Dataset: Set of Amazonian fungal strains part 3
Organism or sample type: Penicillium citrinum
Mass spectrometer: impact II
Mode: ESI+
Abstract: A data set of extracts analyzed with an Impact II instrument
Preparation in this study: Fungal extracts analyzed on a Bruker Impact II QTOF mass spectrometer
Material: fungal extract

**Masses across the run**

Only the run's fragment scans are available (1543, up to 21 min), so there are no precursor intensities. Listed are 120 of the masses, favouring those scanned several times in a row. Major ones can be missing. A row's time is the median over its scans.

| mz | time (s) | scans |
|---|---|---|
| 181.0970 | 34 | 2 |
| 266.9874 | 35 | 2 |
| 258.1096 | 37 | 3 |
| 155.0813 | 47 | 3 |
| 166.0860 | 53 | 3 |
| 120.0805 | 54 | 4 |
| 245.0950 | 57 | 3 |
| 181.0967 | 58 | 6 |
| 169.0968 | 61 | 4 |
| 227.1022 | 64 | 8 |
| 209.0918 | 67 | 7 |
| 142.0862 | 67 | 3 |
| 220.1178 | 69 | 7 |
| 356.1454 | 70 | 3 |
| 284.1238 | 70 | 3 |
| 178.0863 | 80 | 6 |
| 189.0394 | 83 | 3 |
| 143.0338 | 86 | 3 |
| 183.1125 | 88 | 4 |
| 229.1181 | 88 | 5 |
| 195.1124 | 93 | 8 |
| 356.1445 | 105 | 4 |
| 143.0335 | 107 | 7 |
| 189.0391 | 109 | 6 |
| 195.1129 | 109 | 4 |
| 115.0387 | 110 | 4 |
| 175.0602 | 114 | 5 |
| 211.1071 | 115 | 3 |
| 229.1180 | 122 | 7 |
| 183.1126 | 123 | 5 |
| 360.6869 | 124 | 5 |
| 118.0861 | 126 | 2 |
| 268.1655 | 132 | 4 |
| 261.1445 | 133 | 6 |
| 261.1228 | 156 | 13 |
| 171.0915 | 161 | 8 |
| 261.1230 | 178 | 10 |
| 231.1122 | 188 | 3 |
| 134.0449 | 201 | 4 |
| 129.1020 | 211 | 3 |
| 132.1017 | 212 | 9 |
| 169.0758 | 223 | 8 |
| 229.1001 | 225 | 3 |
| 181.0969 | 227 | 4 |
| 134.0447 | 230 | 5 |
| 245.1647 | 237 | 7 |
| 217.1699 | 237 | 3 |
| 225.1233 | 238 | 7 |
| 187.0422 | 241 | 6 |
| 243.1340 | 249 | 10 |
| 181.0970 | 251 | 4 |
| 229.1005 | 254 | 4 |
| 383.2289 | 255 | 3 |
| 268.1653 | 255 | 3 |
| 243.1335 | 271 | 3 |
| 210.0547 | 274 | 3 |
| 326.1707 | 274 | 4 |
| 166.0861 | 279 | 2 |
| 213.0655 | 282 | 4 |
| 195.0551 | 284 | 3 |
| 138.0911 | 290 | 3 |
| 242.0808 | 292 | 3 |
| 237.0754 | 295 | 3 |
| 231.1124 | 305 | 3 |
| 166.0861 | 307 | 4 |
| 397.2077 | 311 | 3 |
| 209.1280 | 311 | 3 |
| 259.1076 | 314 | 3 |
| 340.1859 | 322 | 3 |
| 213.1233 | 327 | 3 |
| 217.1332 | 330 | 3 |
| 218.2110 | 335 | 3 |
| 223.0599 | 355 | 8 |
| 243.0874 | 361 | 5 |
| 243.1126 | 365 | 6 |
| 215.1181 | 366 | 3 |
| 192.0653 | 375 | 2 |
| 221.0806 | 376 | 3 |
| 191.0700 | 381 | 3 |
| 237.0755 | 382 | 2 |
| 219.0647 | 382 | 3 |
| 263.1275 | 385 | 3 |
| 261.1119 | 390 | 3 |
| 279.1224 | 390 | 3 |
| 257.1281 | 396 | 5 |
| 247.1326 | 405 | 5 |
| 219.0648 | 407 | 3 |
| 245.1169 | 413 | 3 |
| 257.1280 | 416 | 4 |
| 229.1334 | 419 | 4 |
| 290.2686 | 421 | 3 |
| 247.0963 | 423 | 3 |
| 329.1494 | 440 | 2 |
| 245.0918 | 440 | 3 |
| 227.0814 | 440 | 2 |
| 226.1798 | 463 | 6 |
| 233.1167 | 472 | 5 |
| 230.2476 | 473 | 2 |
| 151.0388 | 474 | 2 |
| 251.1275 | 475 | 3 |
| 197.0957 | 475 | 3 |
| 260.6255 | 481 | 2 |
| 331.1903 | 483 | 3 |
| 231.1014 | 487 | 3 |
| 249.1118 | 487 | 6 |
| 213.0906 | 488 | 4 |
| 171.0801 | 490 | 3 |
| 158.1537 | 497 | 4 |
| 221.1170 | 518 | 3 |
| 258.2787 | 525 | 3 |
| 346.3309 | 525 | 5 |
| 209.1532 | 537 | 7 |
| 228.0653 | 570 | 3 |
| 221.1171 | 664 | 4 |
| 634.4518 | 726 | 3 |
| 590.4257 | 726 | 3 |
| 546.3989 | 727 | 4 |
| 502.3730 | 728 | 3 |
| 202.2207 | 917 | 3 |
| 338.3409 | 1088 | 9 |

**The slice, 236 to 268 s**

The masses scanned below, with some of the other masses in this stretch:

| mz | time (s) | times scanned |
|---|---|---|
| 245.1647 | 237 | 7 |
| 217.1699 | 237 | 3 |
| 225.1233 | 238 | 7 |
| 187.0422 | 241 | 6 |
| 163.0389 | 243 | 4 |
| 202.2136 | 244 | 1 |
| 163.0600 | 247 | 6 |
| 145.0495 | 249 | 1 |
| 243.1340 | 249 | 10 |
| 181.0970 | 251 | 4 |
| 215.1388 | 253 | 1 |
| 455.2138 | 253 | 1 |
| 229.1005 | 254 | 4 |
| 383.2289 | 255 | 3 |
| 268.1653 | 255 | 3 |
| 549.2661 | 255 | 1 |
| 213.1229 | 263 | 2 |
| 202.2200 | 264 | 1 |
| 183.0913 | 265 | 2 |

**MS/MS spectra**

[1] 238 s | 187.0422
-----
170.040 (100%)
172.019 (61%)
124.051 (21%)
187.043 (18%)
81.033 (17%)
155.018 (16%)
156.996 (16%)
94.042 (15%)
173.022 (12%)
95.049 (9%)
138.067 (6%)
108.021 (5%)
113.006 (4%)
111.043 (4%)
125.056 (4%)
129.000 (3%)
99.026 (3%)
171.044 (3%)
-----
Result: Likely formula C8H10O3S ([M+H]+, ion C8H11O3S+). Confidence 0.98. Likely class: Phenols.
Peak formulas, by exact mass: 81.033 = C5H5O+; 94.042 = C6H6O+•; 95.049 = C6H7O+; 111.043 = C6H7O2+; 113.006 = C5H5OS+; 124.051 = C7H8O2+•; 156.996 = C6H5O3S+; 170.040 = C8H10O2S+•; 172.019 = C7H8O3S+•; 187.043 = precursor

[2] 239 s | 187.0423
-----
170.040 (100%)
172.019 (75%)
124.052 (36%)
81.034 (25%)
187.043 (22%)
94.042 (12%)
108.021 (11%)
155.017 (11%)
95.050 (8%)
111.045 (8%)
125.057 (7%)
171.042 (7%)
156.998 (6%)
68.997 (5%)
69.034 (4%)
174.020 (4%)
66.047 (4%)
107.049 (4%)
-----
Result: Level 3: related to the [M+H]+ ion of Tolmesoxide, COc1cc(C)c([S+](C)[O-])cc1OC, with -C2H4 (-28.0313 Da). Likely C8H10O3S, observed as [M+H]+. The scaffold is a hypothesis.
Peak formulas, by exact mass: 81.034 = C5H5O+; 107.049 = C7H7O+; 111.045 = C6H7O2+; 124.052 = C7H8O2+•; 155.017 = C7H7O2S+; 170.040 = C8H10O2S+•; 172.019 = C7H8O3S+•; 187.043 = precursor

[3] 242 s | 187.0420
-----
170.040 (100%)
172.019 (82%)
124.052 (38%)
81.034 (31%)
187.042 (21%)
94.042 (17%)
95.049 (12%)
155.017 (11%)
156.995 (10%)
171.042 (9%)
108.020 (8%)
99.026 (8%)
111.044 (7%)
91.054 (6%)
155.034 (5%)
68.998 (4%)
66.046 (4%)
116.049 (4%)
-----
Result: Likely formula C8H10O3S ([M+H]+, ion C8H11O3S+). Confidence 0.99. Likely class: Phenols.
Peak formulas, by exact mass: 68.998 = C3HO2+; 81.034 = C5H5O+; 91.054 = C7H7+; 94.042 = C6H6O+•; 95.049 = C6H7O+; 99.026 = C5H7S+; 111.044 = C6H7O2+; 124.052 = C7H8O2+•; 155.017 = C7H7O2S+; 156.995 = C6H5O3S+; 170.040 = C8H10O2S+•; 172.019 = C7H8O3S+•; 187.042 = precursor

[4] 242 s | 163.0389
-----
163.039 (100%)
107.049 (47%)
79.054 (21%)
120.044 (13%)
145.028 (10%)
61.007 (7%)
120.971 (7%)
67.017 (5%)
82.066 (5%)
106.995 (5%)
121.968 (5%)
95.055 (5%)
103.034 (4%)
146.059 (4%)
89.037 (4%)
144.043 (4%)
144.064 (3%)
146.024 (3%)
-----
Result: Likely formula C9H6O3 ([M+H]+, ion C9H7O3+). Confidence 0.91.
Peak formulas, by exact mass: 79.054 = C6H7+; 107.049 = C7H7O+; 145.028 = C9H5O2+; 163.039 = precursor
Chance of each structure: 6-Hydroxy-2H-chromen-2-one, O=c1ccc2cc(O)ccc2o1 as [M+H]+, p=6%; chromenylium-6,7-diol, Oc1cc2ccc[o+]c2cc1O as [M]+, p=5%; something else, p=89%

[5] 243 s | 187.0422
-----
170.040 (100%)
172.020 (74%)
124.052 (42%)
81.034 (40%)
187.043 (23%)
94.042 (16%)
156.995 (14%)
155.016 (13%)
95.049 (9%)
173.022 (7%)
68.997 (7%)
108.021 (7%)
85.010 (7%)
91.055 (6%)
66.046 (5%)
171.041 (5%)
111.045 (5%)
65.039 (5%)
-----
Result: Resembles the [M+H]+ spectrum of Tolmesoxide (COc1cc(C)c([S+](C)[O-])cc1OC, m/z 215.0736); the precursor differs by -C2H4. That gives C8H10O3S ([M+H]+). The link is tentative.
Peak formulas, by exact mass: 81.034 = C5H5O+; 91.055 = C7H7+; 111.045 = C6H7O2+; 124.052 = C7H8O2+•; 155.016 = C7H7O2S+; 156.995 = C6H5O3S+; 170.040 = C8H10O2S+•; 172.020 = C7H8O3S+•; 187.043 = precursor

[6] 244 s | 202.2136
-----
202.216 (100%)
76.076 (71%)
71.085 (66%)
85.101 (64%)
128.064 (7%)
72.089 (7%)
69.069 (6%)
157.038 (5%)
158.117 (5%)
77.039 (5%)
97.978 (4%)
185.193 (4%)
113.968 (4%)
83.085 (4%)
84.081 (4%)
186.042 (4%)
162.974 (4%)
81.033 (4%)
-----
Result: Likely formula C12H27NO ([M+H]+, ion C12H28NO+). Confidence 0.84.
Peak formulas, by exact mass: 69.069 = C5H9+; 71.085 = C5H11+; 76.076 = C3H10NO+; 83.085 = C6H11+; 84.081 = C5H10N+; 85.101 = C6H13+; 202.216 = precursor

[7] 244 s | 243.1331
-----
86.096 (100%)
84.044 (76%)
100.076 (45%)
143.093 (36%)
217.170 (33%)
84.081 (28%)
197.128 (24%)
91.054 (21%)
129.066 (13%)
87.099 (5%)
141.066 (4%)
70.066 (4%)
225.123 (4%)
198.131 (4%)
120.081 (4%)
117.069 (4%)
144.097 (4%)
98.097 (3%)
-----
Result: Likely formula C11H18N2O4 ([M+H]+, ion C11H19N2O4+). Confidence 0.91.
Peak formulas, by exact mass: 84.044 = C4H6NO+; 84.081 = C5H10N+; 86.096 = C5H12N+; 91.054 = C7H7+; 100.076 = C5H10NO+; 129.066 = C5H9N2O2+; 141.066 = C6H9N2O2+; 197.128 = C10H17N2O2+
Chance of each structure for C11H18N2O4 [M+H]+: CC(C)CC1NC(=O)C(CCC(=O)O)NC1=O, p=7%; 3-(5-butan-2-yl-3,6-dioxopiperazin-2-yl)propanoic acid, CCC(C)C1NC(=O)C(CCC(=O)O)NC1=O, p=3%; something else, p=90%

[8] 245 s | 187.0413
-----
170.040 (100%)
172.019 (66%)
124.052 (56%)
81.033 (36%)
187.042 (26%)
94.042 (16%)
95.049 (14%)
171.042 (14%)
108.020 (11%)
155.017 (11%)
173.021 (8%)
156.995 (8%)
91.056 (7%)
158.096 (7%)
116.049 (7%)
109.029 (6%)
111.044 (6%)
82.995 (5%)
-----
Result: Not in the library, but it fragments like Tolmesoxide (COc1cc(C)c([S+](C)[O-])cc1OC) offset by -28.0313 = -C2H4. So [M+H]+ of C8H10O3S. The link is tentative.
Peak formulas, by exact mass: 81.033 = C5H5O+; 82.995 = C4H3S+; 109.029 = C6H5O2+; 111.044 = C6H7O2+; 124.052 = C7H8O2+•; 155.017 = C7H7O2S+; 156.995 = C6H5O3S+; 170.040 = C8H10O2S+•; 172.019 = C7H8O3S+•; 187.042 = precursor

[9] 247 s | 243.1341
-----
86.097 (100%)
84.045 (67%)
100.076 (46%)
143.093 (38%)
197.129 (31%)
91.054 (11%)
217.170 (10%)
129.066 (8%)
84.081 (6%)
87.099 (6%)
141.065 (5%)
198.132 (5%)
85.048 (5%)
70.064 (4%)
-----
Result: Likely formula C11H18N2O4 ([M+H]+, ion C11H19N2O4+). Confidence 0.91. Likely class: Carboxylic acids and derivatives.
Peak formulas, by exact mass: 84.045 = C4H6NO+; 84.081 = C5H10N+; 86.097 = C5H12N+; 91.054 = C7H7+; 100.076 = C5H10NO+; 129.066 = C5H9N2O2+; 141.065 = C6H9N2O2+; 197.129 = C10H17N2O2+
Chance of each structure for C11H18N2O4 [M+H]+: CC(C)CC1NC(=O)C(CCC(=O)O)NC1=O, p=18%; something else, p=82%

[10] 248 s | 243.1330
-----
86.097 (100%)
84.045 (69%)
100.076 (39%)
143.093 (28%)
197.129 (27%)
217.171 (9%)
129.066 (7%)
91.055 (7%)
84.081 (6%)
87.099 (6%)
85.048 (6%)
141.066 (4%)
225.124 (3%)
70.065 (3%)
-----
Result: Likely formula C11H18N2O4 ([M+H]+, ion C11H19N2O4+). Confidence 0.92. Likely class: Carboxylic acids and derivatives.
Peak formulas, by exact mass: 84.045 = C4H6NO+; 84.081 = C5H10N+; 86.097 = C5H12N+; 91.055 = C7H7+; 100.076 = C5H10NO+; 129.066 = C5H9N2O2+; 141.066 = C6H9N2O2+; 197.129 = C10H17N2O2+
Chance of each structure for C11H18N2O4 [M+H]+: CC(C)CC1NC(=O)C(CCC(=O)O)NC1=O, p=18%; something else, p=82%

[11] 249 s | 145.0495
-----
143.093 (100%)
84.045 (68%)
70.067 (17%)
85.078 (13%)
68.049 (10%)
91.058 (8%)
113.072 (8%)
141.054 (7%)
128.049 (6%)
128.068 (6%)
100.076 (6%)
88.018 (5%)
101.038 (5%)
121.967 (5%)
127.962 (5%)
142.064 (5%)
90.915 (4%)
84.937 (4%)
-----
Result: By mass alone: 84.045 C4H6NO+, 68.049 C4H6N+. Often a marker: 84.045 (glutamate or glutamine fragment); isomers are possible. Formula: undetermined. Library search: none.

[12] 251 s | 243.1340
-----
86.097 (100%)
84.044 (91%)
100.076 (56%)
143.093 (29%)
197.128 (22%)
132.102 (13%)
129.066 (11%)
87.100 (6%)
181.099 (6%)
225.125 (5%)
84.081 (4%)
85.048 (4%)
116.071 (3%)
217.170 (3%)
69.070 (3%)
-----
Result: Composition C11H19N2O4+; not identified further. Confidence 1.00. Likely class: Carboxylic acids and derivatives.
Peak formulas, by exact mass: 84.044 = C4H6NO+; 84.081 = C5H10N+; 86.097 = C5H12N+; 100.076 = C5H10NO+; 129.066 = C5H9N2O2+; 132.102 = C6H14NO2+; 197.128 = C10H17N2O2+

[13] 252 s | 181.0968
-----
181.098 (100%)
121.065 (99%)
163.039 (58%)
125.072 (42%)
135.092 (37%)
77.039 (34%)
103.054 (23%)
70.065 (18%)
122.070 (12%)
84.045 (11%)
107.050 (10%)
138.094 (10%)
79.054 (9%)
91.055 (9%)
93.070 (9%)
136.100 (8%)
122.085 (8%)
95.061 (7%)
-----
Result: Composition C9H13N2O2+; not identified further. Possibly formed in the source. Confidence 0.95.
Peak formulas, by exact mass: 70.065 = C4H8N+; 77.039 = C6H5+; 79.054 = C6H7+; 84.045 = C4H6NO+; 91.055 = C7H7+; 93.070 = C7H9+; 95.061 = C5H7N2+; 103.054 = C8H7+; 107.050 = C7H7O+; 121.065 = C8H9O+; 125.072 = C6H9N2O+; 135.092 = C8H11N2+; 181.098 = precursor

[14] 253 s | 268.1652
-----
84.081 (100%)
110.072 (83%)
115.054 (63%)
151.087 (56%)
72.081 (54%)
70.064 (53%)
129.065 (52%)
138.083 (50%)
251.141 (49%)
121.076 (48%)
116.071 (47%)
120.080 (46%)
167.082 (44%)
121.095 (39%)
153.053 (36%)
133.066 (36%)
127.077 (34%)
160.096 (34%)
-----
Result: Formula candidates: C13H22N3O3+, score 0.89. If C13H22N3O3+: fragment formulas: 167.082 C8H11N2O2+, 160.096 C7H14NO3+, 151.087 C8H11N2O+, 133.066 C9H9O+, 129.065 C5H9N2O2+, 121.076 C7H9N2+, 120.080 C8H10N+, 116.071 C5H10NO2+, 115.054 C9H7+, 110.072 C5H8N3+, 84.081 C5H10N+, 72.081 C4H10N+. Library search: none.

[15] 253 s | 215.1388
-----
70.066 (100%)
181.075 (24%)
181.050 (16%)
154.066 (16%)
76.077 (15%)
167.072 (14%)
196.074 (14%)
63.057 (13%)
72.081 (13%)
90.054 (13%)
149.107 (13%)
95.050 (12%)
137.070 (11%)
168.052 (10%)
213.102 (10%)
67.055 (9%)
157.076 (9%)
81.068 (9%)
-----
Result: Likely formula C10H18N2O3 ([M+H]+, ion C10H19N2O3+). Confidence 0.82.
Peak formulas, by exact mass: 67.055 = C5H7+; 70.066 = C4H8N+; 72.081 = C4H10N+; 76.077 = C3H10NO+; 95.050 = C6H7O+; 137.070 = C7H9N2O+; 149.107 = C9H13N2+

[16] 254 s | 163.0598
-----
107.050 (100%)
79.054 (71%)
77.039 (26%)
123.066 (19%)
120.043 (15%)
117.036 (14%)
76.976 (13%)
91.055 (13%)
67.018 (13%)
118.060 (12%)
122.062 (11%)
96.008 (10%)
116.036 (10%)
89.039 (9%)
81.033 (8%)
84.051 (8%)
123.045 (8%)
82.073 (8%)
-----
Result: Ion formula probably C6H11O5+.

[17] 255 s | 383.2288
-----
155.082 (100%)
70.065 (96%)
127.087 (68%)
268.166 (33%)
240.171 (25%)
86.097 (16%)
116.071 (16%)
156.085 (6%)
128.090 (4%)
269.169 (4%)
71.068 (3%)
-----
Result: Likely formula C18H30N4O5 ([M+H]+, ion C18H31N4O5+). Confidence 0.99. Likely class: Polypeptides.
Peak formulas, by exact mass: 70.065 = C4H8N+; 86.097 = C5H12N+; 116.071 = C5H10NO2+; 127.087 = C6H11N2O+; 155.082 = C7H11N2O2+; 240.171 = C12H22N3O2+; 268.166 = C13H22N3O3+
Chance of each structure for C18H30N4O5 [M+H]+: CCC(C)C(NC(=O)C1CCCN1C(=O)CN)C(=O)N1CCCC1C(=O)O, p=21%; CC(C)CC(NC(=O)C1CCCN1C(=O)CN)C(=O)N1CCCC1C(=O)O (in silico), p=8%; something else, p=71%

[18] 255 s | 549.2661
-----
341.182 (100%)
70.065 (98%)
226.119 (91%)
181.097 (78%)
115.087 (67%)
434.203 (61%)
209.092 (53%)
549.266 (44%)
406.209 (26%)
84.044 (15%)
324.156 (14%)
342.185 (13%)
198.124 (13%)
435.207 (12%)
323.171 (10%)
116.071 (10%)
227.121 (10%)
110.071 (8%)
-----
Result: Likely formula C25H36N6O8 ([M+H]+, ion C25H37N6O8+). Confidence 0.96. Likely class: Polypeptides.
Peak formulas, by exact mass: 70.065 = C4H8N+; 84.044 = C4H6NO+; 110.071 = C5H8N3+; 115.087 = C5H11N2O+; 116.071 = C5H10NO2+; 181.097 = C9H13N2O2+; 198.124 = C9H16N3O2+; 209.092 = C10H13N2O3+; 226.119 = C10H16N3O3+; 324.156 = C15H22N3O5+; 341.182 = C15H25N4O5+; 406.209 = C19H28N5O5+; 434.203 = C20H28N5O6+; 549.266 = precursor
Chance of each structure for C25H36N6O8 [M+H]+: NC(=O)CCC(NC(=O)C1CCCN1C(=O)C1CCCN1C(=O)C1CCC(=O)N1)C(=O)N1CCCC1C(=O)O (in silico), p=22%; something else, p=78%

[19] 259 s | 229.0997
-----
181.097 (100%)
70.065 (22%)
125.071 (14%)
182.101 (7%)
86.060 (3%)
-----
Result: Tentatively cyclo(methionylpropyl), CSCCC1NC(=O)C2CCCN2C1=O or a related isomer (C10H16N2O2S, [M+H]+). Confidence 0.60.
Peak formulas, by exact mass: 70.065 = C4H8N+; 125.071 = C6H9N2O+; 181.097 = C9H13N2O2+

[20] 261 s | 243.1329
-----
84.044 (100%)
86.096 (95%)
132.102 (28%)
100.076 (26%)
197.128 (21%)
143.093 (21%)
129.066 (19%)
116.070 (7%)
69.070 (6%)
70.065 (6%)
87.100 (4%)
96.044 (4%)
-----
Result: Level 3: related to the [M+H]+ ion of Pyroglutamylvaline, CC(C)C(NC(=O)C1CCC(=O)N1)C(=O)O, with +CH2 (+14.0157 Da). So [M+H]+ of C11H18N2O4. The formula is firmer than the structure.
Peak formulas, by exact mass: 69.070 = C5H9+; 70.065 = C4H8N+; 84.044 = C4H6NO+; 86.096 = C5H12N+; 100.076 = C5H10NO+; 116.070 = C5H10NO2+; 129.066 = C5H9N2O2+; 132.102 = C6H14NO2+; 197.128 = C10H17N2O2+

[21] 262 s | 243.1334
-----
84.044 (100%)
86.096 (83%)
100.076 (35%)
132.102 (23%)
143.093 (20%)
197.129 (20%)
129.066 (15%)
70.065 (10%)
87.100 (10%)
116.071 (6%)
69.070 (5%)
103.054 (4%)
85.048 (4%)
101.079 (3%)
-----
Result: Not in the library, but it fragments like Pyroglutamylvaline (CC(C)C(NC(=O)C1CCC(=O)N1)C(=O)O) offset by +14.0157 = +CH2. That gives C11H18N2O4 ([M+H]+). The scaffold is a hypothesis.
Peak formulas, by exact mass: 69.070 = C5H9+; 70.065 = C4H8N+; 84.044 = C4H6NO+; 86.096 = C5H12N+; 100.076 = C5H10NO+; 116.071 = C5H10NO2+; 129.066 = C5H9N2O2+; 132.102 = C6H14NO2+; 197.129 = C10H17N2O2+

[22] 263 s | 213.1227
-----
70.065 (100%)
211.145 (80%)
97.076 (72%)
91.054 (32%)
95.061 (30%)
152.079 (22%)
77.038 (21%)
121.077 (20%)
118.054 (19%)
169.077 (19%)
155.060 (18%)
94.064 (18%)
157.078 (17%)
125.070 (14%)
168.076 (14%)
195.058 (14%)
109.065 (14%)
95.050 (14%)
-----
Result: Ion formula probably C10H17N2O3+. Confidence 0.61.
Peak formulas, by exact mass: 70.065 = C4H8N+; 77.038 = C6H5+; 91.054 = C7H7+; 95.050 = C6H7O+; 95.061 = C5H7N2+; 97.076 = C5H9N2+; 109.065 = C7H9O+; 125.070 = C6H9N2O+

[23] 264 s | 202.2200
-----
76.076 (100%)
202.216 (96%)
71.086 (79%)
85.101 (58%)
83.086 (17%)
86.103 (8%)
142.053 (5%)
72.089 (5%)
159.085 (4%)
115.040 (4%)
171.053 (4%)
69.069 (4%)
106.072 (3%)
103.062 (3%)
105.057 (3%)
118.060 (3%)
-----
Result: Formula: undetermined. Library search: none.

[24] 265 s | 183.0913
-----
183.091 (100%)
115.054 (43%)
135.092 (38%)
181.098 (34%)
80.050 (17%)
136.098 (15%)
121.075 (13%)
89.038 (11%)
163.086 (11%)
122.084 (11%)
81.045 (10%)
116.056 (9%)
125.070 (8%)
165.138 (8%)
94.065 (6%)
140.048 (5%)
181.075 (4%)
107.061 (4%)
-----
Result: Likely formula C12H10N2 ([M+H]+, ion C12H11N2+).

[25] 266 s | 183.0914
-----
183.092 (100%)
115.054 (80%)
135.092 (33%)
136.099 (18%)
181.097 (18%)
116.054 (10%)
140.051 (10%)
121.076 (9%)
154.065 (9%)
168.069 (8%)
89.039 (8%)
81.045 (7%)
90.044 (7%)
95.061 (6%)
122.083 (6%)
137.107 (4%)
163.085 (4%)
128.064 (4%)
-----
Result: Likely formula C12H10N2 ([M+H]+, ion C12H11N2+). Confidence 0.94.
Peak formulas, by exact mass: 81.045 = C4H5N2+; 89.039 = C7H5+; 95.061 = C5H7N2+; 115.054 = C9H7+; 154.065 = C11H8N+; 168.069 = C11H8N2+•; 183.092 = precursor
Chance of each structure for C12H10N2 [M+H]+: Harman, Cc1nccc2c1[nH]c1ccccc12, p=10%; something else, p=90%

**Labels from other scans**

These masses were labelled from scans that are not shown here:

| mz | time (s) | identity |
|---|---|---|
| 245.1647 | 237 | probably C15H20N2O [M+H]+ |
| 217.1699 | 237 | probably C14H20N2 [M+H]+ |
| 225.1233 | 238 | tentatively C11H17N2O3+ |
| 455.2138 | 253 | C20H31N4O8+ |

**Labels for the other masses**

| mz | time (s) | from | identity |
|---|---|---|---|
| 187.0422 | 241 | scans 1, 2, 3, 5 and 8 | probably C8H10O3S [M+H]+ |
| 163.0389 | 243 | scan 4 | probably C9H6O3 [M+H]+ |
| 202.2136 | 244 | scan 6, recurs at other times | probably C12H27NO [M+H]+ (perhaps background, or a peak's tail) |
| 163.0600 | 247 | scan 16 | tentatively C6H11O5+ |
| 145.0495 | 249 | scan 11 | no label |
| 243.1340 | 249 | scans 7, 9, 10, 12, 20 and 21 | probably C11H18N2O4 [M+H]+ |
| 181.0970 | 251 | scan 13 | C9H13N2O2+ |
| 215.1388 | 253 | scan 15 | probably C10H18N2O3 [M+H]+ |
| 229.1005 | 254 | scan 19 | tentatively cyclo(methionylpropyl) or an isomer, C10H16N2O2S [M+H]+ |
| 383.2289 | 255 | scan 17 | probably C18H30N4O5 [M+H]+ |
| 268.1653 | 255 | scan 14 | no label |
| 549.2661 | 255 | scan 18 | probably C25H36N6O8 [M+H]+ |
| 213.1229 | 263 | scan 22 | tentatively C10H17N2O3+ |
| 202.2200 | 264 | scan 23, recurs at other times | no label (perhaps background, or a peak's tail) |
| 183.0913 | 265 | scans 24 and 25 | probably C12H10N2 [M+H]+ |